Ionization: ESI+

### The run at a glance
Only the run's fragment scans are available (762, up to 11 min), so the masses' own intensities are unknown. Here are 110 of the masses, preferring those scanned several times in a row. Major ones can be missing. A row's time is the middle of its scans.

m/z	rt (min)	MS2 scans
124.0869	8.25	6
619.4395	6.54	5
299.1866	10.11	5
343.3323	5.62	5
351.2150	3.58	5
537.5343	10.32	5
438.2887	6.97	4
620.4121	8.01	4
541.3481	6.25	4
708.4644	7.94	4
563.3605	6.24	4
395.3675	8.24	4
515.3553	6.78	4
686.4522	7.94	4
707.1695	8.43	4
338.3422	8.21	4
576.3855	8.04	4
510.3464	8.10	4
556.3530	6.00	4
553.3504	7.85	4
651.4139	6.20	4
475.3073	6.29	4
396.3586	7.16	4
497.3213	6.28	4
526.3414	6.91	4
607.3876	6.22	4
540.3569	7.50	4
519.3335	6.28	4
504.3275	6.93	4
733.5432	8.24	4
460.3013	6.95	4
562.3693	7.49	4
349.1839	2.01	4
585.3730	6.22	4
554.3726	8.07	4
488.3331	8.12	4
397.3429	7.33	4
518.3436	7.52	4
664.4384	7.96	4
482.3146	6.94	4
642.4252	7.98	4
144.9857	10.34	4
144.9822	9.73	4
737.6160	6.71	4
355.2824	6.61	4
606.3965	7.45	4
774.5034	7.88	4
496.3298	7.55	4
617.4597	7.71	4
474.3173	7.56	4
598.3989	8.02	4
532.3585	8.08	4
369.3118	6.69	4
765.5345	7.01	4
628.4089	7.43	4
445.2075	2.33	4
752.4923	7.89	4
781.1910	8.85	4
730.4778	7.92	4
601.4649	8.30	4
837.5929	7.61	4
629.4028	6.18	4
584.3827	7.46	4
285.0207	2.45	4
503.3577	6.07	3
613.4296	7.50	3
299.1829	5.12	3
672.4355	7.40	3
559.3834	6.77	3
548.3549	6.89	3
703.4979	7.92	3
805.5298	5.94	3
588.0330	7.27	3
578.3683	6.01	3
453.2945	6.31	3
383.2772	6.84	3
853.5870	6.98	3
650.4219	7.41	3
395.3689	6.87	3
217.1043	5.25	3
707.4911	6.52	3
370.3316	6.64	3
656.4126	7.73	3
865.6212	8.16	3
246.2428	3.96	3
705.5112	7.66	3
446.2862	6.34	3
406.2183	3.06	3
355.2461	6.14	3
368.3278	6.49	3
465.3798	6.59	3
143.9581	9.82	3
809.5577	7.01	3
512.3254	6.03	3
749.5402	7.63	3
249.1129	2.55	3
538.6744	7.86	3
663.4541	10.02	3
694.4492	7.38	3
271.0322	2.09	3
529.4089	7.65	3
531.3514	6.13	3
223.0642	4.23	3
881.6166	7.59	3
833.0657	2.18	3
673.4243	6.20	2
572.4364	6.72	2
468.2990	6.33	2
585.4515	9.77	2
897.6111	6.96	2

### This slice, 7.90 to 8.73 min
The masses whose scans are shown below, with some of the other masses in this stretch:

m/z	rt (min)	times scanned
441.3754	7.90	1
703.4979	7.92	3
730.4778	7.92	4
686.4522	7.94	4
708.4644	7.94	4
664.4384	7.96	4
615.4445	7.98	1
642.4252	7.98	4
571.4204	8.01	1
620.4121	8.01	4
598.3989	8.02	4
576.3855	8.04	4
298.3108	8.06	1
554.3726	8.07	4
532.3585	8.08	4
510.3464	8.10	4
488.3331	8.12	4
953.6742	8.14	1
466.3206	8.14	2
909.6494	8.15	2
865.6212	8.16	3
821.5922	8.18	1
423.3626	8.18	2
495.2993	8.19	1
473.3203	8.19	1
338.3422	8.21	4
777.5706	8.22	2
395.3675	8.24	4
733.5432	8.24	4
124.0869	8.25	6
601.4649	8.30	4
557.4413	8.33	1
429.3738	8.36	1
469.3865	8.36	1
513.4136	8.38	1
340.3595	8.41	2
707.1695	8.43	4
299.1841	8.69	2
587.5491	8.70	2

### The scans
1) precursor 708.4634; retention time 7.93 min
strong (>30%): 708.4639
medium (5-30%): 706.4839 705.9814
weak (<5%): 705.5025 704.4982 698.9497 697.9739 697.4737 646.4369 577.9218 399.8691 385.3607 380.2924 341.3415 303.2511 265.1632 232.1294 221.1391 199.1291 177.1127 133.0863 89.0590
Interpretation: By mass alone: 133.0863 C6H13O3+, 89.0590 C4H9O2+.

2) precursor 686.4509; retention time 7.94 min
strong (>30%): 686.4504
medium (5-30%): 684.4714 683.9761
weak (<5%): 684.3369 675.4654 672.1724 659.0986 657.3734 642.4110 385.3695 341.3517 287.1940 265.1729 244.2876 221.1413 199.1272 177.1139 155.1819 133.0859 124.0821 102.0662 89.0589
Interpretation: By mass alone: 133.0859 C6H13O3+, 89.0589 C4H9O2+.

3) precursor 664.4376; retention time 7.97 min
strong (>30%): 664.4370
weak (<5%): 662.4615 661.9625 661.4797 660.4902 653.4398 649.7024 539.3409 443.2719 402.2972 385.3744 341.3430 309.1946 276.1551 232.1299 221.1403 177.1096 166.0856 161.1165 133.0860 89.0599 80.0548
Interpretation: By mass alone: 133.0860 C6H13O3+, 89.0599 C4H9O2+.

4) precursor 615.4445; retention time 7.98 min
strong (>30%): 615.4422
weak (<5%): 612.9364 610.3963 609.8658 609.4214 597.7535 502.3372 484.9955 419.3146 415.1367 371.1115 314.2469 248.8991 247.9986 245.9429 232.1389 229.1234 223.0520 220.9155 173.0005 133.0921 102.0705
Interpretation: Ion formula probably C32H64NaO9+. This ion alone may not settle the call.

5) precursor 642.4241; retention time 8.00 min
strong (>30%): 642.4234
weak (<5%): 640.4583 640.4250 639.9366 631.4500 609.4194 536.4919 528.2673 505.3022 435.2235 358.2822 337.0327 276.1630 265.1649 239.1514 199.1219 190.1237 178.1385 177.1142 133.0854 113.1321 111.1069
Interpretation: By mass alone: 113.1321 C8H17+.

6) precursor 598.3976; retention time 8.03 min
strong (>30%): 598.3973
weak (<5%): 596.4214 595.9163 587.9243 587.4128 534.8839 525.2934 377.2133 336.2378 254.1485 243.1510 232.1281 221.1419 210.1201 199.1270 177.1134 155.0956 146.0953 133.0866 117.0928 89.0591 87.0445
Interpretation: By mass alone: 89.0591 C4H9O2+, 87.0445 C4H7O2+.

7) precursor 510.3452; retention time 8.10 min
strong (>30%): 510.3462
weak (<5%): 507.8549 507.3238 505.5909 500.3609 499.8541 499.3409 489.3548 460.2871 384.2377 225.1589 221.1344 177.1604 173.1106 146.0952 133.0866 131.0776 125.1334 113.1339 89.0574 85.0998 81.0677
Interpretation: Ion formula probably C25H54NO5P2+. This scan alone may not settle the call.

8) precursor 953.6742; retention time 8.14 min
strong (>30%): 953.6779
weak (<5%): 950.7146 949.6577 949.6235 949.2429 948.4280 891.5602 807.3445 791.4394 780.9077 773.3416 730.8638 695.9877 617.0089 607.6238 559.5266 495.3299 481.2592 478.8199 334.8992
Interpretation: Ion formula C48H98NaO16+; adduct and structure open. This ion alone may not settle the call.

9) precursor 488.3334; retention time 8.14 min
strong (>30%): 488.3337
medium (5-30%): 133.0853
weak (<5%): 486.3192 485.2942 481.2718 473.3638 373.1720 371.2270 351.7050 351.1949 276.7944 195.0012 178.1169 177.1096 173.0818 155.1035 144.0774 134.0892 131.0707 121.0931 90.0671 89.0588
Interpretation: By mass alone: 131.0707 C6H11O3+, 89.0588 C4H9O2+.

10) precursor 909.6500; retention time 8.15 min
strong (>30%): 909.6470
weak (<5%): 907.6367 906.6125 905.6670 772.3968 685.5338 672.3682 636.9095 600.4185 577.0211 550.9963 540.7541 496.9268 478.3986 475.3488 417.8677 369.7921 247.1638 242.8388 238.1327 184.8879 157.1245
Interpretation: Ion formula probably C46H94NaO15+. This ion alone may not settle the call.

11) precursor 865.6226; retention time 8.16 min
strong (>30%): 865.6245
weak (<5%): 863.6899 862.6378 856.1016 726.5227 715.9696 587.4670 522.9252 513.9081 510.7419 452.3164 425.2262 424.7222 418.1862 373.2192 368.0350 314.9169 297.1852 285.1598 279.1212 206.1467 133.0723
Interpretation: Ion formula probably C44H90NaO14+. This ion alone may not settle the call.

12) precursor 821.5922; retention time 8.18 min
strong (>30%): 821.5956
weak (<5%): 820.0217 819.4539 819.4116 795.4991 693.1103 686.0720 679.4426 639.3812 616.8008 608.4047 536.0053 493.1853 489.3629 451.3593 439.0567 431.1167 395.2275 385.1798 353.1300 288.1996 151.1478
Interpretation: Ion formula probably C42H86NaO13+. This ion alone may not settle the call.

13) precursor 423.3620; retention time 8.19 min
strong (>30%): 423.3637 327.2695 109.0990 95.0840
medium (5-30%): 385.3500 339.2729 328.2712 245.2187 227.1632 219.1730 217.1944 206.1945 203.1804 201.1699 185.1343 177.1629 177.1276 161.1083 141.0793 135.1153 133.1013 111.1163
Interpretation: Ion formula C30H47O+; adduct and structure open. This scan alone may not settle the call.

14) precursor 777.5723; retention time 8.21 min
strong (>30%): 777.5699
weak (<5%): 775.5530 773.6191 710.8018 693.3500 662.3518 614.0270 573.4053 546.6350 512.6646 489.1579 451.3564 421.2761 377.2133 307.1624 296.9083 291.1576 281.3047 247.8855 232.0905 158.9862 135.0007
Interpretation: Ion formula probably C40H82NaO12+. This ion alone may not settle the call.

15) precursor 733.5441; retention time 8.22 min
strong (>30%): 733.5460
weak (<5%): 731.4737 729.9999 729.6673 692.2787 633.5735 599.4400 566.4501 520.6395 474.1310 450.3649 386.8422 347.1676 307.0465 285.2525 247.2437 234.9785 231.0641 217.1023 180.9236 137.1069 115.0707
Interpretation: Ion formula probably C38H78NaO11+. This ion alone may not settle the call.

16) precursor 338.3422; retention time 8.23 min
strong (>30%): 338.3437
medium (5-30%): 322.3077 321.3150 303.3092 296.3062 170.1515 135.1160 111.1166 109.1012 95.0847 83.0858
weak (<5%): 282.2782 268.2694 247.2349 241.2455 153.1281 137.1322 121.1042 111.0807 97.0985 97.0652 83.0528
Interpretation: Losses from the precursor: NH3 to 321.3150, C4H8 to 282.2782. By mass alone: 137.1322 C10H17+, 135.1160 C10H15+, 111.1166 C8H15+, 111.0807 C7H11O+, 109.1012 C8H13+, 97.0652 C6H9O+, 95.0847 C7H11+, 83.0858 C6H11+.

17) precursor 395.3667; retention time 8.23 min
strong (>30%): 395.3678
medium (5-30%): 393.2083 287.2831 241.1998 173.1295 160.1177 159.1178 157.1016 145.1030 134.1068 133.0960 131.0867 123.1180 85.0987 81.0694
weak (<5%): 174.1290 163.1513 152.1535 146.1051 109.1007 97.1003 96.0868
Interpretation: Ion formula probably C29H47+.

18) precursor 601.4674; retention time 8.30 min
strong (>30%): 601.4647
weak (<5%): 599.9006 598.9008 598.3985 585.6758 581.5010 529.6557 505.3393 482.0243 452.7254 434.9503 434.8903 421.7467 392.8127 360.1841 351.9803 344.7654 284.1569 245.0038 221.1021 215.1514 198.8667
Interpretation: Ion formula probably C32H66NaO8+. This ion alone may not settle the call.

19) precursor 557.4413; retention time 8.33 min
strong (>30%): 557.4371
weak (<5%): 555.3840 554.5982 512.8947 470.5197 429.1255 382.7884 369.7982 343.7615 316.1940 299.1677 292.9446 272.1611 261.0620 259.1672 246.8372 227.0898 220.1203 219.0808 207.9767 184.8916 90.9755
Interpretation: Ion formula probably C30H62NaO7+. This ion alone may not settle the call.

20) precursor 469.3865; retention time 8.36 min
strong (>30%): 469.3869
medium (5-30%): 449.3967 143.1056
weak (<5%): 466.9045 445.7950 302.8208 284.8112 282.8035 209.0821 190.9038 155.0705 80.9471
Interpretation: Ion formula probably C26H54NaO5+. This ion alone may not settle the call.

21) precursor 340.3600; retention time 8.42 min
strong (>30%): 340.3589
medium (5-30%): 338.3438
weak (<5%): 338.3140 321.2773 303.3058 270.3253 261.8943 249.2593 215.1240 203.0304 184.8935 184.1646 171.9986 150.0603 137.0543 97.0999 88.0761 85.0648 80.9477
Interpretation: By mass alone: 88.0761 C4H10NO+, 85.0648 C5H9O+.

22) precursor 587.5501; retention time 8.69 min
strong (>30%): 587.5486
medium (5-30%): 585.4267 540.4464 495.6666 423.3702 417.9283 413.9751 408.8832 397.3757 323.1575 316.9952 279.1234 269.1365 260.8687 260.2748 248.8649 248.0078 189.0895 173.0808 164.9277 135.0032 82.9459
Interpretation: Ion formula probably C36H72N2NaO2+. This ion alone may not settle the call.

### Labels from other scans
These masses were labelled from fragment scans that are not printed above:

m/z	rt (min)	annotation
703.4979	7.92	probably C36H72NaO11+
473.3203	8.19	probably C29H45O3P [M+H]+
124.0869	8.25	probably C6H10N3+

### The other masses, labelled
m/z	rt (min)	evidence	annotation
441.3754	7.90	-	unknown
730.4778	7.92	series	likely a PEG-type polymer or detergent, one of a series 44.026 Da apart in neutral mass
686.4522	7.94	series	likely a PEG-type polymer or detergent, one of a series 44.026 Da apart in neutral mass
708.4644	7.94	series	likely a PEG-type polymer or detergent, one of a series 44.026 Da apart in neutral mass
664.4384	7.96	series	likely a PEG-type polymer or detergent, one of a series 44.026 Da apart in neutral mass
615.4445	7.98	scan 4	tentatively C32H64NaO9+
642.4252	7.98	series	likely a PEG-type polymer or detergent, one of a series 44.026 Da apart in neutral mass
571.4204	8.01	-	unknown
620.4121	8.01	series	likely a PEG-type polymer or detergent, one of a series 44.026 Da apart in neutral mass
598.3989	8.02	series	likely a PEG-type polymer or detergent, one of a series 44.026 Da apart in neutral mass
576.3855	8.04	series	likely a PEG-type polymer or detergent, one of a series 44.026 Da apart in neutral mass
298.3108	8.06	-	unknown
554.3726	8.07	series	likely a PEG-type polymer or detergent, one of a series 44.026 Da apart in neutral mass
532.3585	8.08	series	likely a PEG-type polymer or detergent, one of a series 44.026 Da apart in neutral mass
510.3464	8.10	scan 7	tentatively C25H54NO5P2+, in a PEG-type series, so probably a contaminant
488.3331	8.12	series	likely a PEG-type polymer or detergent, one of a series 44.026 Da apart in neutral mass
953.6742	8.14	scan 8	probably C48H98NaO16+
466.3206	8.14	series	likely a PEG-type polymer or detergent, one of a series 44.026 Da apart in neutral mass
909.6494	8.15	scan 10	tentatively C46H94NaO15+
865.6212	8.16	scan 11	tentatively C44H90NaO14+
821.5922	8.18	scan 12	tentatively C42H86NaO13+
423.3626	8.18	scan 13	probably C30H47O+
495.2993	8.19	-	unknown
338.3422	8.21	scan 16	unknown
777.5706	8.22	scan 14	tentatively C40H82NaO12+
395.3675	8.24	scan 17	tentatively C29H47+
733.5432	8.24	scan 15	tentatively C38H78NaO11+
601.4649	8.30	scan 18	tentatively C32H66NaO8+
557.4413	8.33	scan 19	tentatively C30H62NaO7+
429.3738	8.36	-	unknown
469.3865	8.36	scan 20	tentatively C26H54NaO5+
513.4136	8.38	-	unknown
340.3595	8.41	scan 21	unknown
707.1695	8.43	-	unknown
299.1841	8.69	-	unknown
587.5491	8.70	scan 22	tentatively C36H72N2NaO2+